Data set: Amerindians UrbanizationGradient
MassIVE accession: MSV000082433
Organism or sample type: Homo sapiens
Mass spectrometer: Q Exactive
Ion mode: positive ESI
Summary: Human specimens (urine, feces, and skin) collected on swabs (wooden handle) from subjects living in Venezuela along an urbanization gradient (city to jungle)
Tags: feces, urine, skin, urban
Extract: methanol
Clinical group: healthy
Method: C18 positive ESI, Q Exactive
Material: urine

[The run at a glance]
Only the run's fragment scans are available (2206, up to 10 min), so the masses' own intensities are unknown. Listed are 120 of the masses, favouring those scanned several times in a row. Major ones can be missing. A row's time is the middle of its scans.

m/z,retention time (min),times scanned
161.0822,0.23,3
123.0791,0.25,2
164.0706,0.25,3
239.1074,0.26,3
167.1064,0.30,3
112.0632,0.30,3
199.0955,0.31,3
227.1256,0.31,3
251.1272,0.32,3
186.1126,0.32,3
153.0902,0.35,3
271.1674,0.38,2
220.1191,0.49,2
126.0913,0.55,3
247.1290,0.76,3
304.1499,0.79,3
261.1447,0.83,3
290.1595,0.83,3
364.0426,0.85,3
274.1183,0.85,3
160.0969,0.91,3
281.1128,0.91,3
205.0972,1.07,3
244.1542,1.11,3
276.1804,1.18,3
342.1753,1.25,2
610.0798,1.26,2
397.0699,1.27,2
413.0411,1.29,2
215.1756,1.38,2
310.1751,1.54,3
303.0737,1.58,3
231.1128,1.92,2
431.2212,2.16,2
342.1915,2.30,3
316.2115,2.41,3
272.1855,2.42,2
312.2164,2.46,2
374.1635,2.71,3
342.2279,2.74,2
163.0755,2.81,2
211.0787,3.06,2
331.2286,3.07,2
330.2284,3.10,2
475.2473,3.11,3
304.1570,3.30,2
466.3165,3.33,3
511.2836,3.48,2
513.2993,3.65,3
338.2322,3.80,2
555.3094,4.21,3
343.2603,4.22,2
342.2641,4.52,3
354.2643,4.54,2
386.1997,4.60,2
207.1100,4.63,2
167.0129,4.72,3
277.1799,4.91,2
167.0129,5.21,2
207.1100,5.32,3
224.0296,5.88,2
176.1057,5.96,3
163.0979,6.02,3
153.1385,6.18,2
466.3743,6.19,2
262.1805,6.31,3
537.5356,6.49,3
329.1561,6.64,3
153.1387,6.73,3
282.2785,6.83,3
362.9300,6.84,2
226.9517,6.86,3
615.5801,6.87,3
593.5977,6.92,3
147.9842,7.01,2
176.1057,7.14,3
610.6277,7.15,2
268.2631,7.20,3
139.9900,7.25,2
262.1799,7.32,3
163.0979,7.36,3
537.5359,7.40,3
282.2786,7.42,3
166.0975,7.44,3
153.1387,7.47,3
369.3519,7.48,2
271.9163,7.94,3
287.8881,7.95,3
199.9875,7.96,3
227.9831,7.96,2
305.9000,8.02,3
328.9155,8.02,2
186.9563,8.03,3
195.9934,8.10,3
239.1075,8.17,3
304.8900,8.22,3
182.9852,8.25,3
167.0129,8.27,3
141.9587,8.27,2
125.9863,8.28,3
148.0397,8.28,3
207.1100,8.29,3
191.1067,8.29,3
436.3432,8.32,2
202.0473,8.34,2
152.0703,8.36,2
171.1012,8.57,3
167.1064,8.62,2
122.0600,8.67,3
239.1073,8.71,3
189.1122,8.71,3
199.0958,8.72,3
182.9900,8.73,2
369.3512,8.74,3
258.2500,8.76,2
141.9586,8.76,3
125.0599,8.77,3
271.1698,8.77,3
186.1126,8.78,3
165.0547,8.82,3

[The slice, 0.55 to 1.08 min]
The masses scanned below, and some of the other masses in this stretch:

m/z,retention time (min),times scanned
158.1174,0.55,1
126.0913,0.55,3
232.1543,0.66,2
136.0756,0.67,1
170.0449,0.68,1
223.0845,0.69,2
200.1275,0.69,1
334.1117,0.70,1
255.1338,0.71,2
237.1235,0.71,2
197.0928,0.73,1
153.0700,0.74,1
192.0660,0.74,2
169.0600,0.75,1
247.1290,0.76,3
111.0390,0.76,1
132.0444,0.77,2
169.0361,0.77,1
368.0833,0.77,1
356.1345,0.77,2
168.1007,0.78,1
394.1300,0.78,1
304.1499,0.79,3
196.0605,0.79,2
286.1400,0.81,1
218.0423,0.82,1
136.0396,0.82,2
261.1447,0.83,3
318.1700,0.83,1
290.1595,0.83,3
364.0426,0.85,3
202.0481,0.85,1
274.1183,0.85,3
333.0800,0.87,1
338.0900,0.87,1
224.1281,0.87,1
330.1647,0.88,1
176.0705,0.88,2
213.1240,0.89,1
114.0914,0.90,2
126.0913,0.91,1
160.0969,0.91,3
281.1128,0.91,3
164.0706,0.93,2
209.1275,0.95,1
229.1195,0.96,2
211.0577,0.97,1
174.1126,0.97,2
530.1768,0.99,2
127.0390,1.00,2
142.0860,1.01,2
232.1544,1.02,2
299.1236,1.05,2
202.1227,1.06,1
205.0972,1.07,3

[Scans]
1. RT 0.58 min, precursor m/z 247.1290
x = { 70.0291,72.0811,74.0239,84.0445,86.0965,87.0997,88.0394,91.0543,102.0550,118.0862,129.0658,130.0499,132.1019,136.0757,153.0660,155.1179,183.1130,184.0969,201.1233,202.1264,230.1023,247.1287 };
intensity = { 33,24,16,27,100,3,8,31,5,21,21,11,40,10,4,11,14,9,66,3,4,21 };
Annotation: Ion C10H19N2O5+, likely [M+H]+ of C10H18N2O5; structure open.
Fragment ions: 247.1287 C10H19N2O5+ precursor | 201.1233 C9H17N2O3+ (CH2O2 lost) | 184.0969 C9H14NO3+ (CH5NO2 lost) | 183.1130 C9H15N2O2+ (CH2O2 + H2O lost) | 155.1179 C8H15N2O+ (C2H4O4 lost) | 136.0757 C8H10NO+ | 132.1019 C6H14NO2+ (C4H5NO3 lost) | 130.0499 C5H8NO3+ (C5H11NO2 lost) | 129.0658 C5H9N2O2+ (C5H10O3 lost) | 118.0862 C5H12NO2+ (C5H7NO3 lost) | 102.0550 C4H8NO2+ (C6H11NO3 lost) | 91.0543 C7H7+ | 88.0394 C3H6NO2+ (C7H13NO3 lost) | 86.0965 C5H12N+ (C5H7NO5 lost) | 84.0445 C4H6NO+ (C6H13NO4 lost) | 74.0239 C2H4NO2+ (C8H15NO3 lost) | 72.0811 C4H10N+ (C6H9NO5 lost) | 70.0291 C3H4NO+ (C7H15NO4 lost)
Candidates for C10H18N2O5 [M+H]+, with the chance of each: beta-Aspartylleucine, CC(C)CC(NC(=O)CC(N)C(=O)O)C(=O)O (43%) | Asp-Ile, CCC(C)C(NC(=O)C(N)CC(=O)O)C(=O)O (3%) | none of these (54%)

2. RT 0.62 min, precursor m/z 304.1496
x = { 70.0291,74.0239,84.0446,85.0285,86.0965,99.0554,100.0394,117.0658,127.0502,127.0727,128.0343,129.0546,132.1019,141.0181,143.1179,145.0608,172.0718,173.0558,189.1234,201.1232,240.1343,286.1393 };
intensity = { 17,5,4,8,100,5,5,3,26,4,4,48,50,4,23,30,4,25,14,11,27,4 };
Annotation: Formula C12H21N3O6 ([M+H]+), rings plus double bonds: 4. No structure assigned.
Fragment ions: 240.1343 C11H18N3O3+ (CH2O2 + H2O lost) | 201.1232 C9H17N2O3+ (C3H5NO3 lost) | 189.1234 C8H17N2O3+ (C4H5NO3 lost) | 173.0558 C6H9N2O4+ (C6H13NO2 lost) | 172.0718 C6H10N3O3+ (C6H12O3 lost) | 145.0608 C5H9N2O3+ (C7H13NO3 lost) | 143.1179 C7H15N2O+ (C5H7NO5 lost) | 141.0181 C6H5O4+ (C6H17N3O2 lost) | 132.1019 C6H14NO2+ (C6H8N2O4 lost) | 129.0546 C6H9O3+ (C6H13N3O3 lost) | 128.0343 C5H6NO3+ (C7H16N2O3 lost) | 127.0502 C5H7N2O2+ (C7H15NO4 lost) | 100.0394 C4H6NO2+ | 99.0554 C4H7N2O+ | 86.0965 C5H12N+ | 85.0285 C4H5O2+ | 84.0446 C4H6NO+ | 74.0239 C2H4NO2+ | 70.0291 C3H4NO+

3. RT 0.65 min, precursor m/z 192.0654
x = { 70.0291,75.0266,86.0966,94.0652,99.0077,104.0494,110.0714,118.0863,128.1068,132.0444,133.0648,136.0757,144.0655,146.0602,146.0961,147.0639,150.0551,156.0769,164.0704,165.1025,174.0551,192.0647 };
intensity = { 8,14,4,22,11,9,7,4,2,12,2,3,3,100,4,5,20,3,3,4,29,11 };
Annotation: Ion C10H10NO3+, likely [M+H]+ of C10H9NO3; structure open.
Fragment ions: 192.0647 C10H10NO3+ precursor | 174.0551 C10H8NO2+ (H2O lost) | 150.0551 C8H8NO2+ (C2H2O lost) | 146.0602 C9H8NO+ (CH2O2 lost) | 132.0444 C8H6NO+ (C2H4O2 lost) | 104.0494 C7H6N+ (C3H4O3 lost) | 99.0077 C4H3O3+ (C6H7N lost) | 94.0652 C6H8N+ (C4H2O3 lost) | 70.0291 C3H4NO+ (C7H6O2 lost)

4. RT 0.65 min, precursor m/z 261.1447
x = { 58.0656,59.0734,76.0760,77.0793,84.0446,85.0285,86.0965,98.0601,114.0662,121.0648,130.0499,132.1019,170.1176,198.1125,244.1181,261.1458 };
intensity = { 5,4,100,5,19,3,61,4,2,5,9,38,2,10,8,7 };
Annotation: Tentatively gamma-Glutamylleucine, CC(C)CC(NC(=O)CCC(N)C(=O)O)C(=O)O or a related isomer (C11H20N2O5, [M+H]+). Likely class: Carboxylic acids and derivatives.
Fragment ions: 261.1458 C11H21N2O5+ precursor | 244.1181 C11H18NO5+ (NH3 lost) | 198.1125 C10H16NO3+ (CH5NO2 lost) | 132.1019 C6H14NO2+ (C5H7NO3 lost) | 130.0499 C5H8NO3+ (C6H13NO2 lost) | 121.0648 C8H9O+ | 98.0601 C5H8NO+ (C6H13NO4 lost) | 86.0965 C5H12N+ (C6H9NO5 lost) | 84.0446 C4H6NO+ (C7H15NO4 lost) | 76.0760 C3H10NO+ (C8H11NO4 lost) | 58.0656 C3H8N+

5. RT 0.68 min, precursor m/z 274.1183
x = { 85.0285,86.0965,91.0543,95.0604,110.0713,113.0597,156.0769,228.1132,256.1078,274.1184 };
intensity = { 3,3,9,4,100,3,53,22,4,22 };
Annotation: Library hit: O=C(Cc1ccccc1)NC(Cc1cnc[nH]1)C(=O)O; C14H15N3O3; [M+H]+. Stereochemistry is not determined.
Fragment ions: 274.1184 C14H16N3O3+ precursor | 256.1078 C14H14N3O2+ (H2O lost) | 228.1132 C13H14N3O+ (CH2O2 lost) | 156.0769 C6H10N3O2+ (piece *NC(Cc1cnc[nH]1)C(=O)O) | 110.0713 C5H8N3+ histidine immonium | 95.0604 C5H7N2+ (C9H9NO3 lost) | 91.0543 C7H7+ benzyl/tropylium

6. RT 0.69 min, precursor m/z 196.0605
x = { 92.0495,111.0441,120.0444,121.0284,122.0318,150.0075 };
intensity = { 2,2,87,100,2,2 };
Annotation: Ion formula C9H10NO4+; adduct and structure open.
Fragment ions: 121.0284 C7H5O2+ (C2H5NO2 lost) | 120.0444 C7H6NO+ (C2H4O3 lost)

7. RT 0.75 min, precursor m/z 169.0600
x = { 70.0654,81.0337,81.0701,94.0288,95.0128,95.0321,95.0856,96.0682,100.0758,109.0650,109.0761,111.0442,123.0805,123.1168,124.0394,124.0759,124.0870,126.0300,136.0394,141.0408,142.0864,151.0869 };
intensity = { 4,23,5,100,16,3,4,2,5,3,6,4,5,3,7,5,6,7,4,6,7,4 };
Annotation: Ion C7H9N2O3+, likely [M+H]+ of C7H8N2O3; structure open.
Fragment ions: 124.0394 C6H6NO2+ (CH3NO lost) | 111.0442 C6H7O2+ (CH2N2O lost) | 95.0128 C5H3O2+ (C2H6N2O lost) | 94.0288 C5H4NO+ (C2H5NO2 lost) | 81.0701 C6H9+ (CN2O3 lost) | 81.0337 C5H5O+ (C2H4N2O2 lost)
Candidates for C7H8N2O3 [M+H]+, with the chance of each: 2-(1H-pyrrole-2-carbonylamino)acetic acid, O=C(O)CNC(=O)c1ccc[nH]1 (20%) | none of these (80%)

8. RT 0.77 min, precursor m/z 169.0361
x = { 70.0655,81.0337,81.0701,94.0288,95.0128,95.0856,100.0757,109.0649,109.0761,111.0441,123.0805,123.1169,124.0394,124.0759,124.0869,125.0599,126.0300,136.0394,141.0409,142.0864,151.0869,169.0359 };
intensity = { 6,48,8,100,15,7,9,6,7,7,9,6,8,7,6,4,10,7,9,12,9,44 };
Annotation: Ion C5H5N4O3+, likely [M+H]+ of C5H4N4O3; structure open.

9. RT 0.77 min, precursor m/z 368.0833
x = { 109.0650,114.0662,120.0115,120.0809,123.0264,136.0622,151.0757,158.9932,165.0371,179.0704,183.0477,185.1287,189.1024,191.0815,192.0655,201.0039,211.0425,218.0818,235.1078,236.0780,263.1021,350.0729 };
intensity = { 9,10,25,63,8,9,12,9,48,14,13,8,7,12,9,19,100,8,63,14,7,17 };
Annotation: Losses from the precursor: H2O to 350.0729. Low-mass fragments fit 120.0809 C8H10N+, 114.0662 C4H8N3O+, 109.0650 C7H9O+. Possible markers: 120.0809 (phenylalanine immonium).

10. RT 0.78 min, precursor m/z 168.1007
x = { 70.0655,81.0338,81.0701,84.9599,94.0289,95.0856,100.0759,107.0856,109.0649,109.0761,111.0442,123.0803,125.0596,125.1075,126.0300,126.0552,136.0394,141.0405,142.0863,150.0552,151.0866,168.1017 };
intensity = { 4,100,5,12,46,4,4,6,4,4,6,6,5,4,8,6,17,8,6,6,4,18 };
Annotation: Ion formula C9H14NO2+; adduct and structure open.
Fragment ions: 168.1017 C9H14NO2+ precursor | 142.0863 C7H12NO2+ (C2H2 lost) | 126.0552 C6H8NO2+ (C3H6 lost) | 125.0596 C7H9O2+ (C2H5N lost) | 123.0803 C8H11O+ (CH3NO lost) | 111.0442 C6H7O2+ (C3H7N lost) | 109.0649 C7H9O+ (C2H5NO lost) | 107.0856 C8H11+ (CH3NO2 lost) | 94.0289 C5H4NO+ (C4H10O lost) | 81.0701 C6H9+ (C3H5NO2 lost) | 81.0338 C5H5O+ (C4H9NO lost)

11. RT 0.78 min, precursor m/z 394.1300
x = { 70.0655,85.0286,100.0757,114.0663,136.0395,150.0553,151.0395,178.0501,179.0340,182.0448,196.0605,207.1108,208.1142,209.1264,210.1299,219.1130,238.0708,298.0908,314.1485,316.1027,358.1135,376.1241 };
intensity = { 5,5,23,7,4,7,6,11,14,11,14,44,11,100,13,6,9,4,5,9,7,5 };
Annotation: Low-mass fragments fit 85.0286 C4H5O2+, 70.0655 C4H8N+.

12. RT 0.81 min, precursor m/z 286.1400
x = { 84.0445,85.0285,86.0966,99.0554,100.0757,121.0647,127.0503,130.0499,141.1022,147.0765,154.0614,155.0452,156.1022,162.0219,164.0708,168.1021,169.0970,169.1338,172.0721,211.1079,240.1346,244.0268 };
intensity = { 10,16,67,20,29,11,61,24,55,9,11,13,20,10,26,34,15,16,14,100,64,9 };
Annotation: Ion C12H20N3O5+, likely [M+H]+ of C12H19N3O5; structure open.
Fragment ions: 240.1346 C11H18N3O3+ (CH2O2 lost) | 211.1079 C10H15N2O3+ (C2H5NO2 lost) | 172.0721 C6H10N3O3+ (C6H10O2 lost) | 169.1338 C9H17N2O+ (C3H3NO4 lost) | 169.0970 C8H13N2O2+ (C4H7NO3 lost) | 168.1021 C9H14NO2+ (C3H6N2O3 lost) | 164.0708 C9H10NO2+ (C3H10N2O3 lost) | 156.1022 C8H14NO2+ (C4H6N2O3 lost) | 155.0452 C6H7N2O3+ (C6H13NO2 lost) | 154.0614 C6H8N3O2+ (C6H12O3 lost) | 147.0765 C5H11N2O3+ (C7H9NO2 lost) | 141.1022 C7H13N2O+ (C5H7NO4 lost) | 130.0499 C5H8NO3+ (C7H12N2O2 lost) | 127.0503 C5H7N2O2+ (C7H13NO3 lost) | 121.0647 C8H9O+ (C4H11N3O4 lost) | 100.0757 C5H10NO+ (C7H10N2O4 lost) | 99.0554 C4H7N2O+ (C8H13NO4 lost) | 86.0966 C5H12N+ | 85.0285 C4H5O2+ | 84.0445 C4H6NO+

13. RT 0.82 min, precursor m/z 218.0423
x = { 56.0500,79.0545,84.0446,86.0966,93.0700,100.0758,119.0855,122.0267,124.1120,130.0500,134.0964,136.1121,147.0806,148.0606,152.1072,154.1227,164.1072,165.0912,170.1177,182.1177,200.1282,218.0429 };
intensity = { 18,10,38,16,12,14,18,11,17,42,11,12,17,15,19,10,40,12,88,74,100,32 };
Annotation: Ion formula probably C9H9NNaO4+. Another ion of the same compound would help confirm this. Some main peaks are unassigned, so the spectrum may be mixed.

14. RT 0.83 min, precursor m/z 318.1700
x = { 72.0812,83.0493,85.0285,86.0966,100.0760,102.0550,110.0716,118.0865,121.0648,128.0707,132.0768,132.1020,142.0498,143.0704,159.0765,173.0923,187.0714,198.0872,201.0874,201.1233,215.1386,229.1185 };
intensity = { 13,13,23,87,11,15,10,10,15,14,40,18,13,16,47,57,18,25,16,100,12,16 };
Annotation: Ion formula probably C18H24NO4+.

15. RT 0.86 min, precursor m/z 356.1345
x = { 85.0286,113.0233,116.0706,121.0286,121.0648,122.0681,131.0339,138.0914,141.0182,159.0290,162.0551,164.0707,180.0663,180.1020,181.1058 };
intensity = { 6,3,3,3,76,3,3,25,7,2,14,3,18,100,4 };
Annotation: Ion C16H22NO8+, likely [M+H]+ of C16H21NO8; structure open.
Fragment ions: 180.1020 C10H14NO2+ (C6H8O6 lost) | 180.0663 C9H10NO3+ (C7H12O5 lost) | 162.0551 C9H8NO2+ (C7H14O6 lost) | 141.0182 C6H5O4+ | 138.0914 C8H12NO+ | 121.0648 C8H9O+ | 85.0286 C4H5O2+
Candidates for C16H21NO8 [M+H]+, with the chance of each: CC(=O)NCCc1ccc(OC2OC(C(=O)O)C(O)C(O)C2O)cc1 (in silico) (21%) | none of these (79%)

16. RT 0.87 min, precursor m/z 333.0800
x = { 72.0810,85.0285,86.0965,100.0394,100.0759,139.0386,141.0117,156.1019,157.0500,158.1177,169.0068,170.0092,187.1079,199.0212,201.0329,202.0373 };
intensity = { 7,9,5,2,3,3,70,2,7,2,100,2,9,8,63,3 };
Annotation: Low-mass fragments fit 86.0965 C5H12N+, 85.0285 C4H5O2+, 72.0810 C4H10N+.

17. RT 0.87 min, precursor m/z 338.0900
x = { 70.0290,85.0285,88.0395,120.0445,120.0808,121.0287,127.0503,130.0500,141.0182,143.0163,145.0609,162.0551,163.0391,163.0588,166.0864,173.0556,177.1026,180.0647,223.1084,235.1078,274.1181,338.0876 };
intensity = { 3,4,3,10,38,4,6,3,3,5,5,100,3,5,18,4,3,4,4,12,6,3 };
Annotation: Formula candidates: C15H17ClN3O4+, score 0.28. Low-mass fragments fit 145.0609 C5H9N2O3+, 127.0503 C5H7N2O2+, 120.0808 C8H10N+. Possible markers: 120.0808 (phenylalanine immonium).

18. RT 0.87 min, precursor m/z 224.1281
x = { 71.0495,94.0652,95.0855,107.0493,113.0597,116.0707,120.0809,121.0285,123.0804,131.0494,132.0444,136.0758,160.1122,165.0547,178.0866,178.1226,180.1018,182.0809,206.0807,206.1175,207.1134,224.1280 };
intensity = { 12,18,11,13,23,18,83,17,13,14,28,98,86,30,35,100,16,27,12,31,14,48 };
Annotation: Ion formula C12H18NO3+; adduct and structure open. Likely class: Carboxylic acids and derivatives.
Fragment ions: 224.1280 C12H18NO3+ precursor | 206.1175 C12H16NO2+ (H2O lost) | 182.0809 C9H12NO3+ (C3H6 lost) | 180.1018 C10H14NO2+ (C2H4O lost) | 178.1226 C11H16NO+ (CH2O2 lost) | 178.0866 C10H12NO2+ (C2H6O lost) | 165.0547 C9H9O3+ (C3H9N lost) | 160.1122 C11H14N+ (CH2O2 + H2O lost) | 136.0758 C8H10NO+ (C4H8O2 lost) | 131.0494 C9H7O+ | 123.0804 C8H11O+ (C4H7NO2 lost) | 121.0285 C7H5O2+ (C5H13NO lost) | 120.0809 C8H10N+ (C4H8O3 lost) | 116.0707 C5H10NO2+ (C7H8O lost) | 113.0597 C6H9O2+ (C6H9NO lost) | 107.0493 C7H7O+ (C5H11NO2 lost) | 95.0855 C7H11+ (C5H7NO3 lost) | 94.0652 C6H8N+ (C6H10O3 lost) | 71.0495 C4H7O+ (C8H11NO2 lost)

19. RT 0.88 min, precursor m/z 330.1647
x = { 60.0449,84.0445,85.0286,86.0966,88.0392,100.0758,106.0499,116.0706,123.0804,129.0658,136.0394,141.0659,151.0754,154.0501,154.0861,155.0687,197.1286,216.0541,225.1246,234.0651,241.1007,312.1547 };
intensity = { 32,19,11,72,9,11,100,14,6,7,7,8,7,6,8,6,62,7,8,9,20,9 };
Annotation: Ion formula C14H24N3O6+; adduct and structure open. Likely class: Carboxylic acids and derivatives.
Fragment ions: 312.1547 C14H22N3O5+ (H2O lost) | 225.1246 C11H17N2O3+ (C3H7NO3 lost) | 197.1286 C10H17N2O2+ (C4H7NO4 lost) | 154.0861 C8H12NO2+ (C6H12N2O4 lost) | 154.0501 C7H8NO3+ (C7H16N2O3 lost) | 151.0754 C9H11O2+ (C5H13N3O4 lost) | 141.0659 C6H9N2O2+ (C8H15NO4 lost) | 136.0394 C7H6NO2+ (C7H18N2O4 lost) | 129.0658 C5H9N2O2+ | 123.0804 C8H11O+ | 116.0706 C5H10NO2+ | 106.0499 C3H8NO3+ | 100.0758 C5H10NO+ | 88.0392 C3H6NO2+ | 86.0966 C5H12N+ | 85.0286 C4H5O2+ | 84.0445 C4H6NO+ | 60.0449 C2H6NO+
Candidates, with the chance of each: Glu-Leu-Ser, CC(C)CC(NC(=O)C(N)CCC(=O)O)C(=O)NC(CO)C(=O)O as [M+H-H2O]+ (12%) | CC(C)CC(NC(=O)C1CCC(=O)N1)C(=O)NC(CO)C(=O)O as [M+H]+ (in silico) (7%) | Glu-Ile-Ser, CCC(C)C(NC(=O)C(N)CCC(=O)O)C(=O)NC(CO)C(=O)O as [M+H-H2O]+ (4%) | none of these (77%)

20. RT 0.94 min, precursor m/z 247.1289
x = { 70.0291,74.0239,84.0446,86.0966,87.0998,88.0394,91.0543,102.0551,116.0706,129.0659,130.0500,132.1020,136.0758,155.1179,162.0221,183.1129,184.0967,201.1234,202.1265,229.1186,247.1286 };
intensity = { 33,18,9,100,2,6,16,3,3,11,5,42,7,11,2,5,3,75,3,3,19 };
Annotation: Ion C10H19N2O5+, likely [M+H]+ of C10H18N2O5; structure open.
Fragment ions: 247.1286 C10H19N2O5+ precursor | 201.1234 C9H17N2O3+ (CH2O2 lost) | 183.1129 C9H15N2O2+ (CH2O2 + H2O lost) | 155.1179 C8H15N2O+ (C2H4O4 lost) | 136.0758 C8H10NO+ | 132.1020 C6H14NO2+ (C4H5NO3 lost) | 130.0500 C5H8NO3+ (C5H11NO2 lost) | 129.0659 C5H9N2O2+ (C5H10O3 lost) | 91.0543 C7H7+ | 88.0394 C3H6NO2+ (C7H13NO3 lost) | 86.0966 C5H12N+ (C5H7NO5 lost) | 84.0446 C4H6NO+ (C6H13NO4 lost) | 74.0239 C2H4NO2+ (C8H15NO3 lost) | 70.0291 C3H4NO+ (C7H15NO4 lost)
Candidates for C10H18N2O5 [M+H]+, with the chance of each: beta-Aspartylleucine, CC(C)CC(NC(=O)CC(N)C(=O)O)C(=O)O (43%) | Asp-Ile, CCC(C)C(NC(=O)C(N)CC(=O)O)C(=O)O (3%) | none of these (54%)

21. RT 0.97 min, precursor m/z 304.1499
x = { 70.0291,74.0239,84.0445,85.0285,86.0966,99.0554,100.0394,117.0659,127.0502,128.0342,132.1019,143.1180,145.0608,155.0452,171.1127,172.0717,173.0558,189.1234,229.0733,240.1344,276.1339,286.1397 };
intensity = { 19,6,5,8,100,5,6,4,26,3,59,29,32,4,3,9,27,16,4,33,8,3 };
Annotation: Ion C12H22N3O6+, likely [M+H]+ of C12H21N3O6; structure open.
Fragment ions: 240.1344 C11H18N3O3+ (CH2O2 + H2O lost) | 189.1234 C8H17N2O3+ (C4H5NO3 lost) | 173.0558 C6H9N2O4+ (C6H13NO2 lost) | 172.0717 C6H10N3O3+ (C6H12O3 lost) | 145.0608 C5H9N2O3+ (C7H13NO3 lost) | 143.1180 C7H15N2O+ (C5H7NO5 lost) | 132.1019 C6H14NO2+ (C6H8N2O4 lost) | 127.0502 C5H7N2O2+ (C7H15NO4 lost) | 100.0394 C4H6NO2+ | 99.0554 C4H7N2O+ | 86.0966 C5H12N+ | 85.0285 C4H5O2+ | 84.0445 C4H6NO+ | 74.0239 C2H4NO2+ | 70.0291 C3H4NO+
Candidates for C12H21N3O6 [M+H]+, with the chance of each: Asp-Gly-Leu, CC(C)CC(NC(=O)CNC(=O)C(N)CC(=O)O)C(=O)O (16%) | Asp-Gly-Ile, CCC(C)C(NC(=O)CNC(=O)C(N)CC(=O)O)C(=O)O (9%) | none of these (75%)

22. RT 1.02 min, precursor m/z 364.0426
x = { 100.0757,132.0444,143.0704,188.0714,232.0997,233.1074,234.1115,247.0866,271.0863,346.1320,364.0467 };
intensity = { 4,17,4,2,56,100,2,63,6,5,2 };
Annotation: Ion formula probably C14H15KNO8+. Another ion of the same compound would help confirm this. Some main peaks are unassigned, so the spectrum may be mixed.

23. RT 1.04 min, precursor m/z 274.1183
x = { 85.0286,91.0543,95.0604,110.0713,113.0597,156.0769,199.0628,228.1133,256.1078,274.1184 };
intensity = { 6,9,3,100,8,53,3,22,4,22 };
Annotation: Level 2: C14H15N3O3 | [M+H]+ | O=C(Cc1ccccc1)NC(Cc1cnc[nH]1)C(=O)O Stereochemistry is not determined.
Fragment ions: 274.1184 C14H16N3O3+ precursor | 256.1078 C14H14N3O2+ (H2O lost) | 228.1133 C13H14N3O+ (CH2O2 lost) | 156.0769 C6H10N3O2+ (piece *NC(Cc1cnc[nH]1)C(=O)O) | 110.0713 C5H8N3+ histidine immonium | 95.0604 C5H7N2+ (C9H9NO3 lost) | 91.0543 C7H7+ benzyl/tropylium

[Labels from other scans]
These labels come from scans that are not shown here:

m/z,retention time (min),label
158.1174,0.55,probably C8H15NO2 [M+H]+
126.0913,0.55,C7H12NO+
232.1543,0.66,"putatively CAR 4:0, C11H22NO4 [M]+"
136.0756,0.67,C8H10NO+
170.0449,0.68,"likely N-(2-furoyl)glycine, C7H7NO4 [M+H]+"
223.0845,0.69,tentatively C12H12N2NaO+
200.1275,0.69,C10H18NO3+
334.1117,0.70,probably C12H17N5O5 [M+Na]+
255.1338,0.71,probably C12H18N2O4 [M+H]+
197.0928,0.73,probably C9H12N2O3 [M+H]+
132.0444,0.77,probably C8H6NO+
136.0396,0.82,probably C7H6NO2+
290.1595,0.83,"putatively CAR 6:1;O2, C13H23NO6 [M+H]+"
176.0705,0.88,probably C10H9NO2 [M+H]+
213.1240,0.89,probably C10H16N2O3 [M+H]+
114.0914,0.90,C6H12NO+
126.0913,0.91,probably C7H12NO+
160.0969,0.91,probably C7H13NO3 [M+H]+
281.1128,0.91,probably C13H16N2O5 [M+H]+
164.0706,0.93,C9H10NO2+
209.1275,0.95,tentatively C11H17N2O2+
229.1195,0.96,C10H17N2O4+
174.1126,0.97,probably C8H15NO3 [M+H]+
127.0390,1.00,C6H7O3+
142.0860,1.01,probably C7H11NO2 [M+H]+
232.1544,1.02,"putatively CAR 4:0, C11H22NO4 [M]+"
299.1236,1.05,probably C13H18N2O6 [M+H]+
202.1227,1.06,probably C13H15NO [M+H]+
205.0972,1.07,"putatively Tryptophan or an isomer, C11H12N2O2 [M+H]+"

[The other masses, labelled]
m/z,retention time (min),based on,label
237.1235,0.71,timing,probably [M+H-H2O]+ of the molecule that gives 255.1338 (C12H18N2O4)
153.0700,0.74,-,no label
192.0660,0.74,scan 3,probably C10H9NO3 [M+H]+
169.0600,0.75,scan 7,probably C7H8N2O3 [M+H]+
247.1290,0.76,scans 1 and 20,probably C10H18N2O5 [M+H]+
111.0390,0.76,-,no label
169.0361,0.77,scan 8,probably C5H4N4O3 [M+H]+
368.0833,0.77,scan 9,no label
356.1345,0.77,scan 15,probably C16H21NO8 [M+H]+
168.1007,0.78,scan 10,C9H14NO2+
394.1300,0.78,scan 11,no label
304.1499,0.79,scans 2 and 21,probably C12H21N3O6 [M+H]+
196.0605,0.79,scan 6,C9H10NO4+
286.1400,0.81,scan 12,probably C12H19N3O5 [M+H]+
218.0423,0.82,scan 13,tentatively C9H9NNaO4+ (the spectrum may be mixed)
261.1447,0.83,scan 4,"tentatively gamma-Glutamylleucine or an isomer, C11H20N2O5 [M+H]+"
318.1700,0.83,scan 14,tentatively C18H24NO4+
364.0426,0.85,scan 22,tentatively C14H15KNO8+ (the spectrum may be mixed)
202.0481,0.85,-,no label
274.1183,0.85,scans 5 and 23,"putatively O=C(Cc1ccccc1)NC(Cc1cnc[nH]1)C(=O)O, C14H15N3O3 [M+H]+"
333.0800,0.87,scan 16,no label
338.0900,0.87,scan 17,no label
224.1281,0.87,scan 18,C12H18NO3+
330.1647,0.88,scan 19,C14H24N3O6+
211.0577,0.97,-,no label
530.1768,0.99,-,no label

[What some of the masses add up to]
- At 0.71 min, 2 masses probably come from one molecule, C12H18N2O4: 255.1338 [M+H]+ and 237.1235 [M+H-H2O]+.